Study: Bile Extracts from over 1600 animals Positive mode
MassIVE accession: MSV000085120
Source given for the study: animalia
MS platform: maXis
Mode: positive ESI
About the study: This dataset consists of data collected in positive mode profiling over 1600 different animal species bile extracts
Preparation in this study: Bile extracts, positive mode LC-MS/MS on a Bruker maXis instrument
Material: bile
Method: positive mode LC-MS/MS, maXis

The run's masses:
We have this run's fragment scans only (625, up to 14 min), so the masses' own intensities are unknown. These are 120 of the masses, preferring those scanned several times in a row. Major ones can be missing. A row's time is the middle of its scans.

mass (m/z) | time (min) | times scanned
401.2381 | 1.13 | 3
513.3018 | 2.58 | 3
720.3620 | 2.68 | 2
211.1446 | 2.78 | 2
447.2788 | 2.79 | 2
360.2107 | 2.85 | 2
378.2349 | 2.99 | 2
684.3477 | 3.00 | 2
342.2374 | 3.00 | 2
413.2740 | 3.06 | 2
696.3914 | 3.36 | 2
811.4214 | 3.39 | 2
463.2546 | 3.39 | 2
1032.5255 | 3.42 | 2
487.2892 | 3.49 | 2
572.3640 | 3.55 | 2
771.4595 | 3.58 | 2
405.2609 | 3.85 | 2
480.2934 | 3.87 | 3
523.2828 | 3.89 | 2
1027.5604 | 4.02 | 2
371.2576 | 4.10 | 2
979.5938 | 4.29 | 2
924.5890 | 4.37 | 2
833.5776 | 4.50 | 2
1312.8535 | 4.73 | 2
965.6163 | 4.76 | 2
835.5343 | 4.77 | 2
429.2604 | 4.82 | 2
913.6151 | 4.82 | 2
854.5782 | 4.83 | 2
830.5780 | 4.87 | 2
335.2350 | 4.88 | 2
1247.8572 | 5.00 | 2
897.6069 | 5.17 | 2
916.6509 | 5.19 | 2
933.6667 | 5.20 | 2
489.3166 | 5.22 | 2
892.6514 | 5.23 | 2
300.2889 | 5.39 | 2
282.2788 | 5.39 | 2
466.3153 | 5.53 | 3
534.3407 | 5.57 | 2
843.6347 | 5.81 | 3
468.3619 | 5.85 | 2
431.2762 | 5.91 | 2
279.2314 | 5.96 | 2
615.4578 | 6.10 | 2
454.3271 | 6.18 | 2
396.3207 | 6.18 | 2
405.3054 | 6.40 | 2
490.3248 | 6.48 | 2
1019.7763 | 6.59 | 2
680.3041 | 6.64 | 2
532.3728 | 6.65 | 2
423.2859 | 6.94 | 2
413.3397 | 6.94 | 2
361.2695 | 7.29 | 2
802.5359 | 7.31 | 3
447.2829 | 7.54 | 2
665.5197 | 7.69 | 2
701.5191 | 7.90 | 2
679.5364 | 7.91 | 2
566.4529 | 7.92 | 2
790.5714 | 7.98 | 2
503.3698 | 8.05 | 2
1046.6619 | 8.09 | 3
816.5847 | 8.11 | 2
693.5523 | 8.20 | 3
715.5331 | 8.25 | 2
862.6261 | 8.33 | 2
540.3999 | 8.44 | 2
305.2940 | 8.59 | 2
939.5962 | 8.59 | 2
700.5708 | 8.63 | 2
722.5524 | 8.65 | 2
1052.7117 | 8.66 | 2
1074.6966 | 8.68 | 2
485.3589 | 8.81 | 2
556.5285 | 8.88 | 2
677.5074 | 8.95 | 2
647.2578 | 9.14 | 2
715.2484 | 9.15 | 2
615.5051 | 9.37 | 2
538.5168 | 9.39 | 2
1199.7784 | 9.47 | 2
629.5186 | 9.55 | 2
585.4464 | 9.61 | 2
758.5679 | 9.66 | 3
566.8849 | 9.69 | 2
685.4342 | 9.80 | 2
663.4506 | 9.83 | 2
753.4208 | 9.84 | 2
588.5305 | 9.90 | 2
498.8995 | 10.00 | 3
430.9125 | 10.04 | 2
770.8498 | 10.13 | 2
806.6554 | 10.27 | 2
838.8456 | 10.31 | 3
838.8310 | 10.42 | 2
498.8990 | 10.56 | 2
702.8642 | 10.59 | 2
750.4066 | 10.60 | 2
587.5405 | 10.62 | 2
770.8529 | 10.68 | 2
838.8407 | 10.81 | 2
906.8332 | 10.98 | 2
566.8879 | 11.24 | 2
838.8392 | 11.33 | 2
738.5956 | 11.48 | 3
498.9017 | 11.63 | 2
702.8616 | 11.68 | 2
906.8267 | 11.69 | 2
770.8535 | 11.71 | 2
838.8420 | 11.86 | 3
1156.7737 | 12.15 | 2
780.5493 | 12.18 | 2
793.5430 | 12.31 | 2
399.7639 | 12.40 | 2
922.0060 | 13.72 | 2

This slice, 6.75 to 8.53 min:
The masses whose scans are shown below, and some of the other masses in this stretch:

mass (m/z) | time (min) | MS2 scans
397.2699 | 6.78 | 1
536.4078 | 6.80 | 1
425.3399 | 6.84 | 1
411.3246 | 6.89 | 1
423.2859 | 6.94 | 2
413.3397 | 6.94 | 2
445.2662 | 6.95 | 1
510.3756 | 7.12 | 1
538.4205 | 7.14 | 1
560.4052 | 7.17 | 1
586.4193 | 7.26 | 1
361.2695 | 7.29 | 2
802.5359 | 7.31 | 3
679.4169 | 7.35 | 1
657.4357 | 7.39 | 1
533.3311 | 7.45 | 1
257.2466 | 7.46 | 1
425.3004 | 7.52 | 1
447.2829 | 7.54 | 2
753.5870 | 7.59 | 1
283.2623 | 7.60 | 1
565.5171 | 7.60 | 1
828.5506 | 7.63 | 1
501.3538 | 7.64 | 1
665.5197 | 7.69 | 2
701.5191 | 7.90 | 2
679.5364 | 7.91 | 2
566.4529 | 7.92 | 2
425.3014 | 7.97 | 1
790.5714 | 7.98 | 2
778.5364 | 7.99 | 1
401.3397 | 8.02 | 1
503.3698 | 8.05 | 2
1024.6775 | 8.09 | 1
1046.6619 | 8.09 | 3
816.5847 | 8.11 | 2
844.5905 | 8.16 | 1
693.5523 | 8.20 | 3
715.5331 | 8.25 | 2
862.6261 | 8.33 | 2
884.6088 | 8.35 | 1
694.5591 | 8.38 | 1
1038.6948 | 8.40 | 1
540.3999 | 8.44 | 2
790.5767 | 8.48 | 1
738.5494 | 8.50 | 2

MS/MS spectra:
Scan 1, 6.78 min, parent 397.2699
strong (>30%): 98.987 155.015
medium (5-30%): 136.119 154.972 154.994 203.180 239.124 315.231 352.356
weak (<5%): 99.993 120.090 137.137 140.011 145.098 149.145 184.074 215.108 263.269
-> Tentative composition C26H37O3+. Possibly formed in the source. Some main peaks are unassigned, so the spectrum may be mixed.

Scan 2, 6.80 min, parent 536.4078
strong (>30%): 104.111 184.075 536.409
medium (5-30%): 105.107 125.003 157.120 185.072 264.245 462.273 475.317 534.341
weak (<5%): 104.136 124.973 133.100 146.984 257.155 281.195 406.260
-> Tentative composition C28H59NO6P+. A better scan would help confirm this. Confidence 0.86.
Annotated peaks: 146.984 = C4H4O4P+; 536.409 = C28H59NO6P+ (precursor)

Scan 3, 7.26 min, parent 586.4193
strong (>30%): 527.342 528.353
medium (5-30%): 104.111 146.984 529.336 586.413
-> Ion formula C30H62NNaO6P+; adduct and structure open.

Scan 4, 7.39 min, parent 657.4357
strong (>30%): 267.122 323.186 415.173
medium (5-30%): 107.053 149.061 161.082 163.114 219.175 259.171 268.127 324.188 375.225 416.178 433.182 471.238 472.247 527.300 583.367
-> [M+H]+ of C39H60O8; best candidate, uncertain: CC(C)(C)c1cc(CCC(=O)OCC(CO)(CO)COC(=O)CCc2cc(C(C)(C)C)c(O)c(C(C)(C)C)c2)cc(C(C)(C)C)c1O. Confidence 0.63.
Annotated peaks: 149.061 = C9H9O2+; 161.082 = C7H13O4+; 163.114 = C11H15O+; 219.175 = C15H23O+; 259.171 = C17H23O2+; 267.122 = C14H19O5+; 323.186 = C18H27O5+; 415.173 = C23H27O7+; 433.182 = C23H29O8+; 471.238 = C27H35O7+; 527.300 = C31H43O7+; 583.367 = C35H51O7+
Ranked candidates for C39H60O8 [M+H]+: CC(C)(C)c1cc(CCC(=O)OCC(CO)(CO)COC(=O)CCc2cc(C(C)(C)C)c(O)c(C(C)(C)C)c2)cc(C(C)(C)C)c1O: 0.63; CC(C)(C)c1cc(CCC(=O)OCC(C)(COC(=O)CCc2cc(C(C)(C)C)c(O)c(C(C)(C)C)c2)C(O)O)cc(C(C)(C)C)c1O: 0.07; not listed: 0.30

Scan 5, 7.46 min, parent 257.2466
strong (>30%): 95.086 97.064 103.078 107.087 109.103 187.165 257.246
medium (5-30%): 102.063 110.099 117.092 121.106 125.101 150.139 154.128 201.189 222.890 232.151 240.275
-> Tentatively the lipid FA 15:0 methyl ester (C16H32O2, [M+H]+).

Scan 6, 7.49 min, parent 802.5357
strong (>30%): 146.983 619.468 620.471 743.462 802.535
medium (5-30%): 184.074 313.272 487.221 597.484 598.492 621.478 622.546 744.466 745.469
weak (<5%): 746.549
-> Lipid PC 36:5 (C44H78NO8P, [M+Na]+); chains and positions are not fixed. Confidence 0.96.
Annotated peaks: 313.272 = C19H37O3+; 487.221 = C25H37NaO6P+; 743.462 = C41H69NaO8P+; 802.535 = C44H78NNaO8P+ (precursor)

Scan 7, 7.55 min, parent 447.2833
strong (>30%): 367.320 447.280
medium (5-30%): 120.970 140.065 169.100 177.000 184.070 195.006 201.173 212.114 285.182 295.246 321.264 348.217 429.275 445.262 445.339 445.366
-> Neutral losses: H2O to 429.275, HPO3 to 367.320. No confident formula. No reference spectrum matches.

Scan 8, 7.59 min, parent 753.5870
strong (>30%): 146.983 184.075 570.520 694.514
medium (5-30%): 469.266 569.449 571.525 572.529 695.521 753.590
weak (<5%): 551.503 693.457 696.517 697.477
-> Tentative composition C41H83N2NaO6P+. Confidence 0.81.
Annotated peaks: 469.266 = C23H43NaO6P+; 694.514 = C38H74NNaO6P+; 753.590 = C41H83N2NaO6P+ (precursor)

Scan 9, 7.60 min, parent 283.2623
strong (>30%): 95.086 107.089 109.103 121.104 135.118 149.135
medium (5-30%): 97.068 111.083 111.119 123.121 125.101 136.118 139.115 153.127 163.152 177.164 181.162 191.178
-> Ion formula C18H35O2+; adduct and structure open. A better scan would help confirm this. Some main peaks are unassigned, so the spectrum may be mixed.

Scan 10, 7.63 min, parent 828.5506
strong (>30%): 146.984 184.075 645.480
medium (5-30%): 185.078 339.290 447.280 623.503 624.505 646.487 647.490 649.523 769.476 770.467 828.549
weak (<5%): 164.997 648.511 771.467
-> Tentatively the lipid PC 40:9 (C48H78NO8P, [M+H]+). Confidence 0.59.
Annotated peaks: 146.984 = C4H4O4P+; 164.997 = C4H6O5P+; 339.290 = C21H39O3+; 769.476 = C45H70O8P+; 828.549 = C48H79NO8P+ (precursor)

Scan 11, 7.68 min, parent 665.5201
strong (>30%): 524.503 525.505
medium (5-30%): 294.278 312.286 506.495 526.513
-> Ion C35H74N2O7P+, likely [M+H]+ of C35H73N2O7P; structure open. Confidence 0.99.
Annotated peaks: 294.278 = C19H36NO+; 506.495 = C33H64NO2+; 524.503 = C33H66NO3+

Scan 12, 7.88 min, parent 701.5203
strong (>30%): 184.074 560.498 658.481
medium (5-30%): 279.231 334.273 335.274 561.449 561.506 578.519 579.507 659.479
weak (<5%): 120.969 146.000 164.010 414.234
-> Ion formula C36H75N2NaO7P+; adduct and structure open. Confidence 0.92. Likely class: Organic phosphoric acids and derivatives. Another ion of the same compound would help confirm this.
Annotated peaks: 120.969 = C2H2O4P+; 658.481 = C34H70NNaO7P+; 659.479 = C33H69N2NaO7P+

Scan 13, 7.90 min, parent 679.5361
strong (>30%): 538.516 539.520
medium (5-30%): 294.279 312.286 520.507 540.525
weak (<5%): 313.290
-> Ion C36H76N2O7P+, likely [M+H]+ of C36H75N2O7P; structure open. A better scan would help confirm this. Confidence 0.91.
Annotated peaks: 294.279 = C19H36NO+

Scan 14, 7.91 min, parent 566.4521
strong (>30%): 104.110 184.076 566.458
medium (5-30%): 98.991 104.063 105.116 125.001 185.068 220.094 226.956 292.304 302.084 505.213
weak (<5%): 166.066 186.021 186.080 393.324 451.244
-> Ion formula C30H65NO6P+; adduct and structure open.

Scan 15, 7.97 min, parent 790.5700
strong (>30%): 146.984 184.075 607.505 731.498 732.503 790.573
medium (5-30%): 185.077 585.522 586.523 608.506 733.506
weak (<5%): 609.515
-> Tentatively the lipid PC O-36:4 (C44H82NO7P, [M+Na]+). Confidence 0.53.
Annotated peaks: 731.498 = C41H73NaO7P+; 790.573 = C44H82NNaO7P+ (precursor)

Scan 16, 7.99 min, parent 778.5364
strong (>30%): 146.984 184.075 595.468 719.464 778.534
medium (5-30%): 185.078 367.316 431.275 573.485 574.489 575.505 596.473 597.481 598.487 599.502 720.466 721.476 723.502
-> Tentative composition C42H78NNaO8P+. Confidence 0.87.
Annotated peaks: 719.464 = C39H69NaO8P+; 721.476 = C39H71NaO8P+; 778.534 = C42H78NNaO8P+ (precursor)

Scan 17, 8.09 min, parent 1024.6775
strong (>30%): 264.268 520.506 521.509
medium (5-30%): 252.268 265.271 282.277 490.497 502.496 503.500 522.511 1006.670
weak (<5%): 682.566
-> Ion C52H98NO18+, likely [M+H]+ of C52H97NO18; structure open. Some main peaks are unassigned, so the spectrum may be mixed.

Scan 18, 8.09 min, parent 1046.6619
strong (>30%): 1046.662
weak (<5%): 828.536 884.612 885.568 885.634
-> Comes out with scan 17, and together they fit one molecule, C52H97NO18, as [M+H]+ there and [M+Na]+ here. Tentatively iGb3Cer d18:1/16:0, CCCCCCCCCCCCCC=CC(O)C(COC1OC(CO)C(OC2OC(CO)C(O)C(OC3OC(CO)C(O)C(O)C3O)C2O)C(O)C1O)NC(=O)CCCCCCCCCCCCCCC or a related isomer (C52H97NO18, [M+Na]+). Confidence 0.51.

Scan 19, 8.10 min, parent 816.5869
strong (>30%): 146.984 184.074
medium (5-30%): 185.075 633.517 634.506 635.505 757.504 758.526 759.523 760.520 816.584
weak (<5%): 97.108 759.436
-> Tentative composition C48H83NO7P+. Another ion of the same compound would help confirm this. Confidence 0.52.
Annotated peaks: 146.984 = C4H4O4P+; 816.584 = C48H83NO7P+ (precursor)

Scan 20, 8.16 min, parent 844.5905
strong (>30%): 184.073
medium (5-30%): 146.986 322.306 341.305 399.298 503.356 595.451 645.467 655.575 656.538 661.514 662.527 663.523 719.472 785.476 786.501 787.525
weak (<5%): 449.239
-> Tentative composition C47H84NNaO8P+. Another ion of the same compound would help confirm this. Confidence 0.62.
Annotated peaks: 146.986 = C4H4O4P+; 322.306 = C19H41NNaO+; 341.305 = C21H41O3+; 399.298 = C21H45NaO3P+; 786.501 = C43H74NNaO8P+; 787.525 = C44H77NaO8P+

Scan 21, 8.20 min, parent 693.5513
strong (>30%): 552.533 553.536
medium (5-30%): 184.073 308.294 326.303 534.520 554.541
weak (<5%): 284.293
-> Ion formula C37H78N2O7P+; adduct and structure open. Confidence 0.92. Likely class: Organic phosphoric acids and derivatives.
Annotated peaks: 184.073 = C5H15NO4P+; 284.293 = C18H38NO+; 308.294 = C20H38NO+; 552.533 = C35H70NO3+

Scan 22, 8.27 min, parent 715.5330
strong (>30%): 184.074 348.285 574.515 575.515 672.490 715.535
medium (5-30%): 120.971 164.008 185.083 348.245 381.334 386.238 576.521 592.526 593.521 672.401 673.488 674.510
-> Neutral losses: C3H6 to 673.488, C2H8NO4P to 574.515. No confident formula. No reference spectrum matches.

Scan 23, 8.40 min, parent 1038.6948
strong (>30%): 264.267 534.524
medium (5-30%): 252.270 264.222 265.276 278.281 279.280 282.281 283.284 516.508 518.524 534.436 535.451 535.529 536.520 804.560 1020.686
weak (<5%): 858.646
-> Tentative composition C53H100NO18+. Some main peaks are unassigned, so the spectrum may be mixed.

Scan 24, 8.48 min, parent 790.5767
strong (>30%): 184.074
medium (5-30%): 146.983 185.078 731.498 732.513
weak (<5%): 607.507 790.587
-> Tentative composition C44H82NNaO7P+. Confidence 0.74. Likely class: Glycerophospholipids.
Annotated peaks: 731.498 = C41H73NaO7P+

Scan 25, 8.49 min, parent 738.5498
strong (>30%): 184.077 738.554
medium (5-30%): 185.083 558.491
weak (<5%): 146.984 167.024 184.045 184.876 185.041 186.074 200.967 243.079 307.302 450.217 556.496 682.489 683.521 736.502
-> Tentatively the lipid PC O-34:5 (C42H76NO7P, [M+H]+). A better scan would help confirm this. Confidence 0.68.
Annotated peaks: 146.984 = C4H4O4P+; 184.077 = C12H10NO+; 307.302 = C21H39O+; 558.491 = C36H64NO3+; 682.489 = C38H69NO7P+; 738.554 = C42H77NO7P+ (precursor)

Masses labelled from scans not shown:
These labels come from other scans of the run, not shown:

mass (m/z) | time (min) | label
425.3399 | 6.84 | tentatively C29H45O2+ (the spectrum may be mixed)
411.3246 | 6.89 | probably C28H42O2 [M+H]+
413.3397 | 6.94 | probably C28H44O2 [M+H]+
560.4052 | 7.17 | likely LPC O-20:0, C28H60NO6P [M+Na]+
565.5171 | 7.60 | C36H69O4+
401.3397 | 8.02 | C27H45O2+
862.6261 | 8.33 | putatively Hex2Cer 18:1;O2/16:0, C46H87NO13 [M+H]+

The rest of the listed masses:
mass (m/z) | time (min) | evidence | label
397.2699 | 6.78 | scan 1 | tentatively C26H37O3+ (the spectrum may be mixed)
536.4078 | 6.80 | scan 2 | tentatively C28H59NO6P+
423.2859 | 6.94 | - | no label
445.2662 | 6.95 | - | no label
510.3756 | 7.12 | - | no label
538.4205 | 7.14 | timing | probably [M+H]+ of the molecule that gives 560.4052 (likely LPC O-20:0)
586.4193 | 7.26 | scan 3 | probably C30H62NNaO6P+
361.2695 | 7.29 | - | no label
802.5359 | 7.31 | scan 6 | PC 36:5, C44H78NO8P [M+Na]+
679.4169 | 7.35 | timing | probably [M+Na]+ of the molecule that gives 657.4357 (C39H60O8), usually a lab contaminant
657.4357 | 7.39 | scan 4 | tentatively CC(C)(C)c1cc(CCC(=O)OCC(CO)(CO)COC(=O)CCc2cc(C(C)(C)C)c(O)c(C(C)(C)C)c2)cc(C(C)(C)C)c1O, C39H60O8 [M+H]+, usually a lab contaminant
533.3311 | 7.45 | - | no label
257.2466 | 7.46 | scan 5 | tentatively FA 15:0 methyl ester, C16H32O2 [M+H]+
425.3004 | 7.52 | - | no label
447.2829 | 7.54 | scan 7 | no label
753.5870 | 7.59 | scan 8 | tentatively C41H83N2NaO6P+
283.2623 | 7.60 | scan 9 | probably C18H35O2+ (the spectrum may be mixed)
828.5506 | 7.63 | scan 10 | tentatively PC 40:9, C48H78NO8P [M+H]+
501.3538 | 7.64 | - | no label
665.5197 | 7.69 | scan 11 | probably C35H73N2O7P [M+H]+
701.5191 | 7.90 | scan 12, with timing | probably [M+Na]+ of the molecule that gives 679.5364 (C36H75N2O7P)
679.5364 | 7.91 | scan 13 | probably C36H75N2O7P [M+H]+
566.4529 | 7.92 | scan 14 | probably C30H65NO6P+
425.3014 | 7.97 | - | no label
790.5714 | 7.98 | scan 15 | tentatively PC O-36:4, C44H82NO7P [M+Na]+
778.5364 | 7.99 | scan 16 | tentatively C42H78NNaO8P+
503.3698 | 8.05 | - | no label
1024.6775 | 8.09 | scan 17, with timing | probably [M+H]+ of the molecule that gives 1046.6619 (tentatively iGb3Cer d18:1/16:0 or an isomer)
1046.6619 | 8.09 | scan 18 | tentatively iGb3Cer d18:1/16:0 or an isomer, C52H97NO18 [M+Na]+
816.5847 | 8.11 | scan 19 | tentatively C48H83NO7P+
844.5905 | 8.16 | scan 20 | tentatively C47H84NNaO8P+
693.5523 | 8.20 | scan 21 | C37H78N2O7P+
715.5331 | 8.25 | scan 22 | no label
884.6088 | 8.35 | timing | probably [M+Na]+ of the molecule that gives 862.6261 (putatively Hex2Cer 18:1;O2/16:0)
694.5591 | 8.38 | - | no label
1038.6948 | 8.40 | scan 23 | tentatively C53H100NO18+ (the spectrum may be mixed)
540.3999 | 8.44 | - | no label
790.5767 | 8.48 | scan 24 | tentatively C44H82NNaO7P+
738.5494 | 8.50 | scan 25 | tentatively PC O-34:5, C42H76NO7P [M+H]+

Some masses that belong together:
- At 7.17 min, 2 masses probably come from one molecule, likely LPC O-20:0 (C28H60NO6P): 560.4052 [M+Na]+ and 538.4205 [M+H]+.
- At 7.39 min, 2 masses probably come from one molecule, tentatively CC(C)(C)c1cc(CCC(=O)OCC(CO)(CO)COC(=O)CCc2cc(C(C)(C)C)c(O)c(C(C)(C)C)c2)cc(C(C)(C)C)c1O (C39H60O8), usually a lab contaminant: 657.4357 [M+H]+ and 679.4169 [M+Na]+.
- At 7.91 min, 2 masses probably come from one molecule, C36H75N2O7P: 679.5364 [M+H]+ and 701.5191 [M+Na]+.
- At 8.09 min, 2 masses probably come from one molecule, tentatively iGb3Cer d18:1/16:0 or an isomer (C52H97NO18): 1046.6619 [M+Na]+ and 1024.6775 [M+H]+.
- At 8.33 min, 2 masses probably come from one molecule, putatively Hex2Cer 18:1;O2/16:0 (C46H87NO13): 862.6261 [M+H]+ and 884.6088 [M+Na]+.